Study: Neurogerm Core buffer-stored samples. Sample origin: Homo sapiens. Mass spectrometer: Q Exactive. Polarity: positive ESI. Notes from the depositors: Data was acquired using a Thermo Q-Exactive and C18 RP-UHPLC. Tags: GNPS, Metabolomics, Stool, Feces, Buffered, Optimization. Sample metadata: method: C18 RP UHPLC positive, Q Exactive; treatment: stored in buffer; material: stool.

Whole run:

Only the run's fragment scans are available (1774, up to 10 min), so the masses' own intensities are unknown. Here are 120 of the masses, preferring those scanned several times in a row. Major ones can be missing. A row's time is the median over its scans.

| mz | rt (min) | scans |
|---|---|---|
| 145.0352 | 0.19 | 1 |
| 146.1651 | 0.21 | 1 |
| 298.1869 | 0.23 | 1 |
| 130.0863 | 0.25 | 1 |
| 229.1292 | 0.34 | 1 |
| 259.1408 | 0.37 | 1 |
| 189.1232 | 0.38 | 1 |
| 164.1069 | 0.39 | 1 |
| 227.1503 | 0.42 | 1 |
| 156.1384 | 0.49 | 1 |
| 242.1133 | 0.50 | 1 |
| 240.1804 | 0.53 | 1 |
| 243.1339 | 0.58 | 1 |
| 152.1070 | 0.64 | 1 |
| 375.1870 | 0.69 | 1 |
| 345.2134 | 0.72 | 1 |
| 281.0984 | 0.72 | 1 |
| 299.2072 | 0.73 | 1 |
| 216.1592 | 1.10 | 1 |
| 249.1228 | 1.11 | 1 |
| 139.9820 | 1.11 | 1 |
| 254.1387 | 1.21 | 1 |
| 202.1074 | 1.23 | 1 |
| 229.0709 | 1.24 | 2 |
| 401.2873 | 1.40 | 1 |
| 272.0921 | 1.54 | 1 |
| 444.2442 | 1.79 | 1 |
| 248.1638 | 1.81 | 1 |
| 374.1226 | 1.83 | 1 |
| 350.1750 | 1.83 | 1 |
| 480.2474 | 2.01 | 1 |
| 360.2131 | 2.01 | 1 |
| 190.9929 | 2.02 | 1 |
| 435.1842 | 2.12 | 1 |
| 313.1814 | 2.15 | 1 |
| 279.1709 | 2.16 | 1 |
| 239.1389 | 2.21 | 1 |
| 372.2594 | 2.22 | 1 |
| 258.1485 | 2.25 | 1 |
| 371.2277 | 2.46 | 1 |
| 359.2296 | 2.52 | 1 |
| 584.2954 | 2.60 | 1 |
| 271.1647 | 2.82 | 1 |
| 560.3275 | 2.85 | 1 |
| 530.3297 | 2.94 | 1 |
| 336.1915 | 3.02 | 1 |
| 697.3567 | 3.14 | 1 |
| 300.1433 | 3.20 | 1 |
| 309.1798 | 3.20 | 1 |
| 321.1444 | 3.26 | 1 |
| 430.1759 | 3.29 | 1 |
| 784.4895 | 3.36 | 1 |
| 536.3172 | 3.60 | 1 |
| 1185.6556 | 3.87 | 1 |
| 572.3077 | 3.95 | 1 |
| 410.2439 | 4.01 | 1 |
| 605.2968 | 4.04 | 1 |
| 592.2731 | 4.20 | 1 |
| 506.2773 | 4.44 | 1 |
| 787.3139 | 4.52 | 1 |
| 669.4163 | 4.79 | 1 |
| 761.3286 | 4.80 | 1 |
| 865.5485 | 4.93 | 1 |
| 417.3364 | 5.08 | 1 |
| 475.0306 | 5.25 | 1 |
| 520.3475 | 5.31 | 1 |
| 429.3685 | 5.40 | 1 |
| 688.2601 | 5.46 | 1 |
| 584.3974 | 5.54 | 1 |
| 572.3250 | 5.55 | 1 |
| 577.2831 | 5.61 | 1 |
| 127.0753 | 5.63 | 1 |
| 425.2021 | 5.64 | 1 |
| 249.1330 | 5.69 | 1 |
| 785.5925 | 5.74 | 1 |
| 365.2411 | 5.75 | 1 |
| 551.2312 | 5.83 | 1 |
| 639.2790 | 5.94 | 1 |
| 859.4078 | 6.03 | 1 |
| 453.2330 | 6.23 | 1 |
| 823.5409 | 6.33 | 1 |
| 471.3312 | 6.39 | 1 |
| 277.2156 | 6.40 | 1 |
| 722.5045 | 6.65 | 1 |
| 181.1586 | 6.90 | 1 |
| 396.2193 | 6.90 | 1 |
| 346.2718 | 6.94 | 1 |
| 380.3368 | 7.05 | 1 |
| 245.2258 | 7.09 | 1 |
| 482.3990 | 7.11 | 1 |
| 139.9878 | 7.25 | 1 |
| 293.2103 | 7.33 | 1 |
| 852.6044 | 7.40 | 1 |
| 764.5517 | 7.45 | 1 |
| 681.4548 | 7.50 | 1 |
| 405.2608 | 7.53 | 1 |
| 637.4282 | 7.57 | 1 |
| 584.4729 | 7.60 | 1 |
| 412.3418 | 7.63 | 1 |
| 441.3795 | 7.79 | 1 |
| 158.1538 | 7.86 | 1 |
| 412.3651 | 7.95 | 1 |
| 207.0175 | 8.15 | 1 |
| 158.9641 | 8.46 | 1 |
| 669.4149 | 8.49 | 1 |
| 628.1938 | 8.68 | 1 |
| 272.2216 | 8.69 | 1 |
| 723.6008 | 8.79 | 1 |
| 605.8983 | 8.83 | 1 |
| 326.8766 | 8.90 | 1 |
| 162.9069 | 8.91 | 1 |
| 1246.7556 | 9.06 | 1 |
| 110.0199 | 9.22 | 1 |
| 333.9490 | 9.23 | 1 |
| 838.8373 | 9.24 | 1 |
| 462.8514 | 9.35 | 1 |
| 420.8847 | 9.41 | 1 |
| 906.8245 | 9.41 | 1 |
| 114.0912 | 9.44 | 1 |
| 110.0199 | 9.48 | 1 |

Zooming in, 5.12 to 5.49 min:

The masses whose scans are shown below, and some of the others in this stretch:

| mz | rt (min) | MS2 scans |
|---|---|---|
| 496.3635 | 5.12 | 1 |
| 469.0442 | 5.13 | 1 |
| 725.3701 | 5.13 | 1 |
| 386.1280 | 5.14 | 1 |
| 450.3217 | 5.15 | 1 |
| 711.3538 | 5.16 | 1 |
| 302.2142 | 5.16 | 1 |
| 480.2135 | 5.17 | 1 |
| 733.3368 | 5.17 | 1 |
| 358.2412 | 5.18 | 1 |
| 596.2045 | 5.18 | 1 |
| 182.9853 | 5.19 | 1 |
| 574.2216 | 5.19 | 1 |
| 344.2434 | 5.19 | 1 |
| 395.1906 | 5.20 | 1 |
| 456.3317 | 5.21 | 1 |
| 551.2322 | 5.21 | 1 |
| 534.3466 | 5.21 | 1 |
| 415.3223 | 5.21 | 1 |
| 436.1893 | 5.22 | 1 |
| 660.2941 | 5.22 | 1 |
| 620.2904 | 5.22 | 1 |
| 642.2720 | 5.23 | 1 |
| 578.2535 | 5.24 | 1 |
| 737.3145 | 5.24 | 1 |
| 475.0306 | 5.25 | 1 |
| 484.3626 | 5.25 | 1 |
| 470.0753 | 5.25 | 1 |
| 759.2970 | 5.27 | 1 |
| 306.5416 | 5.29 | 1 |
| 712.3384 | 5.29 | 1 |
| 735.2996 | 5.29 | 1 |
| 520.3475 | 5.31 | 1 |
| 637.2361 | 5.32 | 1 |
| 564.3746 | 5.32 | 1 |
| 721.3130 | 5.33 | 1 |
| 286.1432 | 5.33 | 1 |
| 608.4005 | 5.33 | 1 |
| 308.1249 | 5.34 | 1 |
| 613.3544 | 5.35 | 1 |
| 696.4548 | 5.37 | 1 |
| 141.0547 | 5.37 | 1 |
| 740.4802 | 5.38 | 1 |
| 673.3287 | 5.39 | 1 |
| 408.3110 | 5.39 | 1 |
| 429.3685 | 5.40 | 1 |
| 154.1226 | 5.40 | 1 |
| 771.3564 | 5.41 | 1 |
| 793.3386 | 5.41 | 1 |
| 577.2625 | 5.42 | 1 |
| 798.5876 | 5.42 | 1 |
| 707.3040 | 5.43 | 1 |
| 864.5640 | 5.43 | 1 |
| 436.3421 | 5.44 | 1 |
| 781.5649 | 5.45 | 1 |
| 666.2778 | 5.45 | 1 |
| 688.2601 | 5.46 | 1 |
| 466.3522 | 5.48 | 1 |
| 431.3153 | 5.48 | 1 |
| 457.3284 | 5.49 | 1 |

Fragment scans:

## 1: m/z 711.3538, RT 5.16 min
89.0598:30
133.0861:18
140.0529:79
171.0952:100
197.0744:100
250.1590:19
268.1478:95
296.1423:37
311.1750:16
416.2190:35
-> Fragment formulas: 268.1478 C13H22N3OS+, 197.0744 C9H13N2OS+, 171.0952 C8H15N2S+, 140.0529 C7H10NS+. Likely formula C36H50N6O7S ([M+H]+, ion C36H51N6O7S+). (p = 0.80)

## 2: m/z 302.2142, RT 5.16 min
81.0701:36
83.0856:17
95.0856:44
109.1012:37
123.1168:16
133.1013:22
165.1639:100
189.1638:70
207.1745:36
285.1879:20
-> Precursor loses NH3 to 285.1879. Best ion formula, uncertain: C16H32NO2S+. A better scan would help confirm this. (p = 0.79)

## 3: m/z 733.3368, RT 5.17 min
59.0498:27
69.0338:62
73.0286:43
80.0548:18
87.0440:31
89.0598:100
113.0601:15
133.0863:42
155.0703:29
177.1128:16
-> Appears at about the same time as scan 1, and the two masses fit one molecule, C36H50N6O7S, as [M+H]+ there and [M+Na]+ here. That would make the ion C36H50N6NaO7S+.

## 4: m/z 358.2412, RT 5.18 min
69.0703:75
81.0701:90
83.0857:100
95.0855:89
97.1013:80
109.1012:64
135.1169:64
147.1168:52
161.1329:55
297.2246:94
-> Tentative formulas, best first: C19H36NO3S+ 0.89. Top candidate: [M+H]+ of C19H35NO3S. Assuming C19H36NO3S+: fragments: 297.2246 C18H33OS+, 83.0857 C6H11+, 81.0701 C6H9+.

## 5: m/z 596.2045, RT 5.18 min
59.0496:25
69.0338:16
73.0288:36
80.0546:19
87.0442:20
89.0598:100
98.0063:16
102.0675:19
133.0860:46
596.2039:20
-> Low-mass fragments fit 133.0860 C6H13O3+, 89.0598 C4H9O2+, 87.0442 C4H7O2+, 73.0288 C3H5O2+, 59.0496 C3H7O+.

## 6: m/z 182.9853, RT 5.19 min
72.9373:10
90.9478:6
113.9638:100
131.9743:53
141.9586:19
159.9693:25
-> Likely inorganic or metal-containing ion. (p = 0.80)

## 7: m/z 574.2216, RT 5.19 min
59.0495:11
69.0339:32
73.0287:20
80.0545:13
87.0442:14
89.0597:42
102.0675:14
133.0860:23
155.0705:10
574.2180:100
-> Low-mass fragments fit 133.0860 C6H13O3+, 89.0597 C4H9O2+, 87.0442 C4H7O2+, 73.0287 C3H5O2+, 69.0339 C4H5O+.

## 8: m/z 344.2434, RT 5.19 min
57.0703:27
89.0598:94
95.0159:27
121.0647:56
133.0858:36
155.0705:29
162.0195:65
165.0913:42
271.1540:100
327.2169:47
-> Precursor loses NH3 to 327.2169. Assigned product ions: 327.2169 C18H31O5+, 271.1540 C14H23O5+, 165.0913 C10H13O2+, 155.0705 C8H11O3+, 121.0647 C8H9O+, 57.0703 C4H9+. [M+NH4]+ of C18H30O5; a weak lead is CC(C)(C)c1ccc(OCCOCCOCCOCCO)cc1 or something close to it. (p = 0.51).
Ranked candidates for C18H30O5 [M+NH4]+: 33% CC(C)(C)c1ccc(OCCOCCOCCOCCO)cc1; 67% something else

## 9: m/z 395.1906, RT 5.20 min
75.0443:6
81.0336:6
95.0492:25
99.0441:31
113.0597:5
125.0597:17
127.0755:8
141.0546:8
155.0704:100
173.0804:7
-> Assigned product ions: 155.0704 C8H11O3+, 125.0597 C7H9O2+, 99.0441 C5H7O2+, 95.0492 C6H7O+. Likely formula C17H30O10 ([M+H]+, ion C17H31O10+). (p = 0.80).
Ranked candidates for C17H30O10 [M+H]+: 10% COCC1OC(OC2C3COC(O3)C(OC)C2OC)C(OC)C(OC)C1O (in silico); 3% COCC1OC(OC2C3COC(O3)C(O)C2OC)C(OC)C(OC)C1OC (in silico); 3% COCC1OC(OC2C=C(OC)C(O)OC2CO)C(OC)C(OC)C1OC; 3% COCC1OC(OC2C3COC(O3)C(OC)C2OC)C(O)C(OC)C1OC (in silico); 81% something else

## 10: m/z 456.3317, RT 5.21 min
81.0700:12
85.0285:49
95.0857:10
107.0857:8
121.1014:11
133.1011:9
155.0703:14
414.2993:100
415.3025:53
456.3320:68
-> Low-mass fragments fit 155.0703 C8H11O3+, 121.1014 C9H13+, 95.0857 C7H11+, 85.0285 C4H5O2+, 81.0700 C6H9+.

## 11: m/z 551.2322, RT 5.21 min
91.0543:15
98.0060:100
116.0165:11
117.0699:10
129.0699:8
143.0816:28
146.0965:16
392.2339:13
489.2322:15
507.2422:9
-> Assigned product ions: 146.0965 C10H12N+, 143.0816 C6H11N2O2+, 98.0060 C4H4NS+. [M+H]+ of C29H34N4O5S; a weak lead is CC(C)C1NC(=O)N(C(Cc2ccccc2)CC(O)C(Cc2ccccc2)NC(=O)OCc2cncs2)C1=O or something close to it. (p = 0.53).
Ranked candidates for C29H34N4O5S [M+H]+: 44% CC(C)C1NC(=O)N(C(Cc2ccccc2)CC(O)C(Cc2ccccc2)NC(=O)OCc2cncs2)C1=O; 3% CC(C)C1NC(=O)N(C(Cc2ccccc2)CC(O)C(Cc2ccccc2)N(Cc2cncs2)C(=O)O)C1=O; 53% something else

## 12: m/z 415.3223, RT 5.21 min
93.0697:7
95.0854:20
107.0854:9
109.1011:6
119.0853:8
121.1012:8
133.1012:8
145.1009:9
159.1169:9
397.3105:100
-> Peaks explained: 397.3105 C27H41O2+, 159.1169 C12H15+, 145.1009 C11H13+, 121.1012 C9H13+, 107.0854 C8H11+, 95.0854 C7H11+. [M+H-2H2O]+ of C27H46O5; probably trihydroxycholestanoic acid, CC(CCCC(C)C1CCC2C3C(O)CC4CC(O)CCC4(C)C3CC(O)C12C)C(=O)O or a near isomer. (p = 0.77).
Ranked candidates for C27H46O5 [M+H-2H2O]+: 10% trihydroxycholestanoic acid, CC(CCCC(C)C1CCC2C3C(O)CC4CC(O)CCC4(C)C3CC(O)C12C)C(=O)O; 6% CC(CCCC(C)C1CC(O)C2C3C(O)CC4CC(O)CCC4(C)C3CCC12C)C(=O)O; 4% CCC1C(O)C2C(CC(O)C3(C)C(C(C)CC(C)C(=O)O)CCC23)C2(C)CCC(O)CC12; 80% something else

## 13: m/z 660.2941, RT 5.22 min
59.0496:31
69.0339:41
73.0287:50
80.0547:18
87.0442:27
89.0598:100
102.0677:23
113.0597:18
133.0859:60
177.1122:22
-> Low-mass fragments fit 133.0859 C6H13O3+, 89.0598 C4H9O2+, 73.0287 C3H5O2+, 69.0339 C4H5O+, 59.0496 C3H7O+.

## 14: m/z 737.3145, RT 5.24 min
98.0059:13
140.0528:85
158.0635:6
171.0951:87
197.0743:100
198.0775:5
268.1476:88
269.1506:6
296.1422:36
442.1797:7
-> Assigned ions: 268.1476 C13H22N3OS+, 197.0743 C9H13N2OS+. [M+H]+ of C37H48N6O6S2; a weak lead is CC(C)c1nc(CN(C)C(=O)NC(C(=O)NC(Cc2ccccc2)CC(O)C(Cc2ccc(O)cc2)NC(=O)OCc2cncs2)C(C)C)cs1 or something close to it. (p = 0.52).
Ranked candidates for C37H48N6O6S2 [M+H]+: 11% CC(C)c1nc(CN(C)C(=O)NC(C(=O)NC(Cc2ccccc2)CC(O)C(Cc2ccc(O)cc2)NC(=O)OCc2cncs2)C(C)C)cs1; 89% something else

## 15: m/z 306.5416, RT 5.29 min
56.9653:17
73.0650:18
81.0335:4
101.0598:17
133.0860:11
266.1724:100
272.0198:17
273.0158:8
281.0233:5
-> Low-mass fragments fit 101.0598 C5H9O2+, 73.0650 C4H9O+.

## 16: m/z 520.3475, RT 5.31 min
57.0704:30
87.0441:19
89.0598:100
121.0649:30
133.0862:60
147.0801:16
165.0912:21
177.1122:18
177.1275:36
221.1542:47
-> Likely formula C26H46O9 ([M+NH4]+, ion C26H50NO9+). A better scan would help confirm this. (p = 0.87).
Ranked candidates for C26H46O9 [M+NH4]+: 11% CC(C)(C)c1ccc(OCCOCCOCCOCCOCCOCCOCCOCCO)cc1 (in silico); 89% something else

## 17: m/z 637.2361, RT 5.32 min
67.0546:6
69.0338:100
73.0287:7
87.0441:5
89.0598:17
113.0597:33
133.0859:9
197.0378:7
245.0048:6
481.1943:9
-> Low-mass fragments fit 133.0859 C6H13O3+, 113.0597 C6H9O2+, 89.0598 C4H9O2+, 73.0287 C3H5O2+, 69.0338 C4H5O+. Tentative formulas, best first: C31H38N2NaO11+ 0.16.

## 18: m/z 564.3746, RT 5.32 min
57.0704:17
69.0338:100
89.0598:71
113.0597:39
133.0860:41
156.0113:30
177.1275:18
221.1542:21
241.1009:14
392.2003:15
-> Likely formula C28H50O10 ([M+NH4]+, ion C28H54NO10+). A better scan would help confirm this. (p = 0.91).
Ranked candidates for C28H50O10 [M+NH4]+: 13% CC(C)(C)c1ccc(OCCOCCOCCOCCOCCOCCOCCOCCOCCO)cc1 (in silico); 87% something else

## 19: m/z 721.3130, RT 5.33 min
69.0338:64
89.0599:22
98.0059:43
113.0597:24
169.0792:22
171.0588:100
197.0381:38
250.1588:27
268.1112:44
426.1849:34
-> Low-mass fragments fit 113.0597 C6H9O2+, 89.0599 C4H9O2+, 69.0338 C4H5O+.

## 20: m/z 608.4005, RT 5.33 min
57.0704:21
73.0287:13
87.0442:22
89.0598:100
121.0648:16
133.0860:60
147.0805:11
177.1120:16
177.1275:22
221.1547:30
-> Peaks explained: 133.0860 C6H13O3+, 89.0598 C4H9O2+. [M+NH4]+ of C30H54O11; a weak lead is CCCCc1ccc(OCCOCCOCCOCCOCCOCCOCCOCCOCCOCCO)cc1 or something close to it. (p = 0.52). Likely class: Benzene and substituted derivatives.
Ranked candidates for C30H54O11 [M+NH4]+: 24% CCCCc1ccc(OCCOCCOCCOCCOCCOCCOCCOCCOCCOCCO)cc1; 9% CC(C)(C)c1ccc(OCCOCCOCCOCCOCCOCCOCCOCCOCCOCCO)cc1 (in silico); 67% something else

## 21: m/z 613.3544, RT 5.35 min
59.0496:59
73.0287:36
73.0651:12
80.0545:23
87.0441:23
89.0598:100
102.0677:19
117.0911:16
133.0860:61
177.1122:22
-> Comes out with scan 20, and the two masses fit one molecule, C30H54O11, as [M+NH4]+ there and [M+Na]+ here. [M+Na]+ of C30H54O11; a weak lead is CCCCc1ccc(OCCOCCOCCOCCOCCOCCOCCOCCOCCOCCO)cc1 or something close to it. (p = 0.52) Likely class: Benzene and substituted derivatives. Another ion of the same compound would help confirm this.

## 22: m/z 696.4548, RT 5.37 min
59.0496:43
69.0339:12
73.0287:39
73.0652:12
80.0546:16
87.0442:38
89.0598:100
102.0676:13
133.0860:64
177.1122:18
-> Likely formula C34H62O13 ([M+NH4]+, ion C34H66NO13+). A better scan would help confirm this. (p = 0.77).
Ranked candidates for C34H62O13 [M+NH4]+: 14% CC(C)(C)c1ccc(OCCOCCOCCOCCOCCOCCOCCOCCOCCOCCOCCOCCO)cc1 (in silico); 3% Cc1ccc(C(C)C)c(OCCOCCOCCOCCOCCOCCOCCOCCOCCOCCOCCOCCO)c1; 83% something else

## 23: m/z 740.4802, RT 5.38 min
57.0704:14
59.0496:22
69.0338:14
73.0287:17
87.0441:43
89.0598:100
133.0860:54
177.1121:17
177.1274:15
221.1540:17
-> Fragment formulas: 133.0860 C6H13O3+, 89.0598 C4H9O2+, 87.0441 C4H7O2+, 59.0496 C3H7O+. Likely formula C36H66O14 ([M+NH4]+, ion C36H70NO14+). (p = 0.90).
Ranked candidates for C36H66O14 [M+NH4]+: 16% CC(C)(C)c1ccc(OCCOCCOCCOCCOCCOCCOCCOCCOCCOCCOCCOCCOCCO)cc1 (in silico); 7% CCCCc1ccc(OCCOCCOCCOCCOCCOCCOCCOCCOCCOCCOCCOCCOCCO)cc1; 77% something else

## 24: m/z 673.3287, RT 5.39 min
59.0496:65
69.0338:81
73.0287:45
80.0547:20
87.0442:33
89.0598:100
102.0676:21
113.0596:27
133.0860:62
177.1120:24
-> Low-mass fragments fit 133.0860 C6H13O3+, 89.0598 C4H9O2+, 73.0287 C3H5O2+, 69.0338 C4H5O+, 59.0496 C3H7O+.

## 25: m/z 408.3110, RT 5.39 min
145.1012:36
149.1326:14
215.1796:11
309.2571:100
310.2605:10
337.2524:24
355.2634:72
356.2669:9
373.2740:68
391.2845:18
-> Peaks explained: 355.2634 C24H35O2+, 309.2571 C23H33+. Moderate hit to 12-Ketolithocholic acid, C1CC2(C)C(CCC3C2CC(=O)C2(C)C(C(C)CCC(=O)O)CCC32)CC1O; C24H38O4 as [M+NH4]+. The formula is firmer than the structure.

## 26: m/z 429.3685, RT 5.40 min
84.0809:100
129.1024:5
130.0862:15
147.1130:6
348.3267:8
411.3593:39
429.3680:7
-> Precursor loses H2O to 411.3593. Assigned product ions: 411.3593 C24H47N2O3+, 84.0809 C5H10N+. [M+H]+ of C24H48N2O4; a weak lead is 6-amino-2-(12-hydroxyoctadecanoylamino)hexanoic acid, CCCCCCC(O)CCCCCCCCCCC(=O)NC(CCCCN)C(=O)O or something close to it. (p = 0.52).
Ranked candidates for C24H48N2O4 [M+H]+: 26% 6-amino-2-(12-hydroxyoctadecanoylamino)hexanoic acid, CCCCCCC(O)CCCCCCCCCCC(=O)NC(CCCCN)C(=O)O; 3% CCCCCCC(O)CCCCCCCCCCC(=O)NCCCCC(N)C(=O)O (in silico); 71% something else

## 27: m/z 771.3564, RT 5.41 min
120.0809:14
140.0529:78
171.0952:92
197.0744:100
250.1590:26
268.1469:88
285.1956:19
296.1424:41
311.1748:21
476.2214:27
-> Low-mass fragments fit 120.0809 C8H10N+.

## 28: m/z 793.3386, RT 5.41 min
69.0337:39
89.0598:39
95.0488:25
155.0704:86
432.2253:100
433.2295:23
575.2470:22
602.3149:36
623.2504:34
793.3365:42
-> Low-mass fragments fit 155.0704 C8H11O3+, 89.0598 C4H9O2+, 69.0337 C4H5O+.

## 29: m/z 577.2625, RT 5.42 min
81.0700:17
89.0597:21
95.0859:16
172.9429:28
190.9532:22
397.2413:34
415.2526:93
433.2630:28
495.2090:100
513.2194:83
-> Best ion formula, uncertain: C26H37N6O9+. The call may need more than this one scan.

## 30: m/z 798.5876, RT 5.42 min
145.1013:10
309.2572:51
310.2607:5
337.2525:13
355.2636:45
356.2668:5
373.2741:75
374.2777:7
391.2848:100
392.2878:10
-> Appears at about the same time as scan 25, and the two masses fit one molecule, C24H38O4, as [M+NH4]+ there and [2M+NH4]+ here. [2M+NH4]+ of C24H38O4; a weak lead is 12-Ketolithocholic acid, CC(CCC(=O)O)C1CCC2C3CCC4CC(O)CCC4(C)C3CC(=O)C12C or something close to it. Another ion of the same compound would help confirm this. (p = 0.64)

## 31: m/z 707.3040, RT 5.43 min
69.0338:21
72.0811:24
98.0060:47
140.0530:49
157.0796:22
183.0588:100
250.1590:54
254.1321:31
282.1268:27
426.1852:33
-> Fragments: 183.0588 C8H11N2OS+, 140.0530 C7H10NS+, 98.0060 C4H4NS+. [M+H]+ of C36H46N6O5S2; a weak lead is CC(C)c1nc(CNC(=O)NC(C(=O)NC(Cc2ccccc2)CC(O)C(Cc2ccccc2)NC(=O)OCc2cncs2)C(C)C)cs1 or something close to it. (p = 0.52). Likely class: Carboxylic acids and derivatives.
Ranked candidates for C36H46N6O5S2 [M+H]+: 40% CC(C)c1nc(CNC(=O)NC(C(=O)NC(Cc2ccccc2)CC(O)C(Cc2ccccc2)NC(=O)OCc2cncs2)C(C)C)cs1; 4% CC(C)c1nc(CNC(=O)NC(C(=O)NC(Cc2ccccc2)C(O)CC(Cc2ccccc2)NC(=O)OCc2cncs2)C(C)C)cs1 (in silico); 56% something else

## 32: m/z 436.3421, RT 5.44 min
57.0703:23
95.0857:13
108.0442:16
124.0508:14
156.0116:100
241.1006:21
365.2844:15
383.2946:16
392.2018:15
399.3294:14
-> Composition C26H46NO4+; not identified further. A better scan would help confirm this. Some main peaks are unassigned, so the spectrum may be mixed.

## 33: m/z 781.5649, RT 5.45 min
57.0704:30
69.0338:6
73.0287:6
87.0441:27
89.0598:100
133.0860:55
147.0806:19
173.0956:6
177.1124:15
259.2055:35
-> Low-mass fragments fit 133.0860 C6H13O3+, 89.0598 C4H9O2+, 87.0441 C4H7O2+, 69.0338 C4H5O+, 57.0704 C4H9+.

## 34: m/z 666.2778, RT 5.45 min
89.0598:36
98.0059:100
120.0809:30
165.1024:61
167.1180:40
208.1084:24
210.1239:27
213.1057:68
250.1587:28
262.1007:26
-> Low-mass fragments fit 167.1180 C9H15N2O+, 165.1024 C9H13N2O+, 120.0809 C8H10N+, 89.0598 C4H9O2+.

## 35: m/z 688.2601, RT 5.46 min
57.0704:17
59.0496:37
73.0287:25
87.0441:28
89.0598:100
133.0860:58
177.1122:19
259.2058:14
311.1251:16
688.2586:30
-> Low-mass fragments fit 133.0860 C6H13O3+, 89.0598 C4H9O2+, 87.0441 C4H7O2+, 73.0287 C3H5O2+, 59.0496 C3H7O+.

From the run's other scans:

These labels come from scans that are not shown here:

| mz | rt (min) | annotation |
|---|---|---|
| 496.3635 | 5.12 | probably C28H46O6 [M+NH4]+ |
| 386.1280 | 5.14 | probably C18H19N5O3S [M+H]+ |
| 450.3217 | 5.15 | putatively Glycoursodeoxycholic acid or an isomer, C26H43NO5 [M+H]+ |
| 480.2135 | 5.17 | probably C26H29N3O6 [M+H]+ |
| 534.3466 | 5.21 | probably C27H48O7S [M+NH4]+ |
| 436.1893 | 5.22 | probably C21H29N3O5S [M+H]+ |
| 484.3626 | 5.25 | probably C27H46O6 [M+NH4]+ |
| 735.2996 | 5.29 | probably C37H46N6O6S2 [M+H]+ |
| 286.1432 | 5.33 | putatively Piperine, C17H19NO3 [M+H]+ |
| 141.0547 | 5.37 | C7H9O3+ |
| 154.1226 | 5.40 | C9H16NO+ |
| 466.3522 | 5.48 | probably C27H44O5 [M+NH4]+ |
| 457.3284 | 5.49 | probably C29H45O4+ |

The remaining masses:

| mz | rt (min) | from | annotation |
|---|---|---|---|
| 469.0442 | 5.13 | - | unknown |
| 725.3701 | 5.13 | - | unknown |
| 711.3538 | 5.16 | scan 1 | probably C36H50N6O7S [M+H]+ |
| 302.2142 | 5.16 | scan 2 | tentatively C16H32NO2S+ |
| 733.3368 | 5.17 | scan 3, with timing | probably [M+Na]+ of the molecule that gives 711.3538 (C36H50N6O7S) |
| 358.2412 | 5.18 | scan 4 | unknown |
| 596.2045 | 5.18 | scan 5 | unknown |
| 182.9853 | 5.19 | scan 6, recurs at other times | probably an inorganic or metal-containing ion (perhaps background, or a peak's tail) |
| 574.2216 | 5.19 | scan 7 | unknown |
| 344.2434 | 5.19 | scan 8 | tentatively CC(C)(C)c1ccc(OCCOCCOCCOCCO)cc1 or an isomer, C18H30O5 [M+NH4]+, usually a lab contaminant |
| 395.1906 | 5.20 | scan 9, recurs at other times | probably C17H30O10 [M+H]+ (perhaps background, or a peak's tail) |
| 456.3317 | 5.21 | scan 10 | unknown |
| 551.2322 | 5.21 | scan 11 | tentatively CC(C)C1NC(=O)N(C(Cc2ccccc2)CC(O)C(Cc2ccccc2)NC(=O)OCc2cncs2)C1=O or an isomer, C29H34N4O5S [M+H]+ |
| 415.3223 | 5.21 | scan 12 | likely trihydroxycholestanoic acid or an isomer, C27H46O5 [M+H-2H2O]+ |
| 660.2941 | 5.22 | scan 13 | unknown |
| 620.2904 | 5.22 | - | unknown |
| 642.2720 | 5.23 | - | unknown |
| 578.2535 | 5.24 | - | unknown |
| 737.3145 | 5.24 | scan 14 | tentatively CC(C)c1nc(CN(C)C(=O)NC(C(=O)NC(Cc2ccccc2)CC(O)C(Cc2ccc(O)cc2)NC(=O)OCc2cncs2)C(C)C)cs1 or an isomer, C37H48N6O6S2 [M+H]+ |
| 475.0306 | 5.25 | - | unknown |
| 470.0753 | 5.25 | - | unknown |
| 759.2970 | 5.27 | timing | probably [M+Na]+ of the molecule that gives 737.3145 (C37H48N6O6S2) |
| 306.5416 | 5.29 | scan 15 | unknown |
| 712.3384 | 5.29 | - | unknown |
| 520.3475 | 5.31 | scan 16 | probably C26H46O9 [M+NH4]+ |
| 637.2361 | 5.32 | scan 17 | unknown |
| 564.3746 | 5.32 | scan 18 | probably C28H50O10 [M+NH4]+ |
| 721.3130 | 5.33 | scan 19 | unknown |
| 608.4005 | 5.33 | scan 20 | tentatively CCCCc1ccc(OCCOCCOCCOCCOCCOCCOCCOCCOCCOCCO)cc1 or an isomer, C30H54O11 [M+NH4]+, usually a lab contaminant |
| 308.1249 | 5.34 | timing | probably [M+Na]+ of the molecule that gives 286.1432 (putatively Piperine) |
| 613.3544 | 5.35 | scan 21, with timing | probably [M+Na]+ of the molecule that gives 608.4005 (C30H54O11), usually a lab contaminant |
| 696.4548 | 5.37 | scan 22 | probably C34H62O13 [M+NH4]+ |
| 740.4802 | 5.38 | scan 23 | probably C36H66O14 [M+NH4]+ |
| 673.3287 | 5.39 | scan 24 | unknown |
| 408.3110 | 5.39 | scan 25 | tentatively 12-Ketolithocholic acid or an isomer, C24H38O4 [M+NH4]+ |
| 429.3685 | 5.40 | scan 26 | tentatively 6-amino-2-(12-hydroxyoctadecanoylamino)hexanoic acid or an isomer, C24H48N2O4 [M+H]+ |
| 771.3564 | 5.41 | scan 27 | unknown |
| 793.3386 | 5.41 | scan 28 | unknown |
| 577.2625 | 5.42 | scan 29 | tentatively C26H37N6O9+ |
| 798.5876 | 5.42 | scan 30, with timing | probably [2M+NH4]+ of the molecule that gives 408.3110 (tentatively 12-Ketolithocholic acid or an isomer) |
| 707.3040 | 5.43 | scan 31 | tentatively CC(C)c1nc(CNC(=O)NC(C(=O)NC(Cc2ccccc2)CC(O)C(Cc2ccccc2)NC(=O)OCc2cncs2)C(C)C)cs1 or an isomer, C36H46N6O5S2 [M+H]+ |
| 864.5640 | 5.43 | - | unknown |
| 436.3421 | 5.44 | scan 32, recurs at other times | probably C26H46NO4+ (the spectrum may be mixed) (perhaps background, or a peak's tail) |
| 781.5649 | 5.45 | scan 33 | unknown |
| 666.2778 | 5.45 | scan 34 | unknown |
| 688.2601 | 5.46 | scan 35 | unknown |
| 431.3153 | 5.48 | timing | probably [M+H-H2O]+ of the molecule that gives 466.3522 (C27H44O5) |

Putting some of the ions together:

- At 5.16 min, 2 masses probably come from one molecule, C36H50N6O7S: 711.3538 [M+H]+ and 733.3368 [M+Na]+.
- At 5.24 min, 2 masses probably come from one molecule, tentatively CC(C)c1nc(CN(C)C(=O)NC(C(=O)NC(Cc2ccccc2)CC(O)C(Cc2ccc(O)cc2)NC(=O)OCc2cncs2)C(C)C)cs1 or an isomer (C37H48N6O6S2): 737.3145 [M+H]+ and 759.2970 [M+Na]+.
- At 5.33 min, 2 masses probably come from one molecule, putatively Piperine (C17H19NO3): 286.1432 [M+H]+ and 308.1249 [M+Na]+.
- At 5.33 min, 2 masses probably come from one molecule, tentatively CCCCc1ccc(OCCOCCOCCOCCOCCOCCOCCOCCOCCOCCO)cc1 or an isomer (C30H54O11), usually a lab contaminant: 608.4005 [M+NH4]+ and 613.3544 [M+Na]+.
- At 5.39 min, 2 masses probably come from one molecule, tentatively 12-Ketolithocholic acid or an isomer (C24H38O4): 408.3110 [M+NH4]+ and 798.5876 [2M+NH4]+.
- At 5.48 min, 2 masses probably come from one molecule, C27H44O5: 466.3522 [M+NH4]+ and 431.3153 [M+H-H2O]+.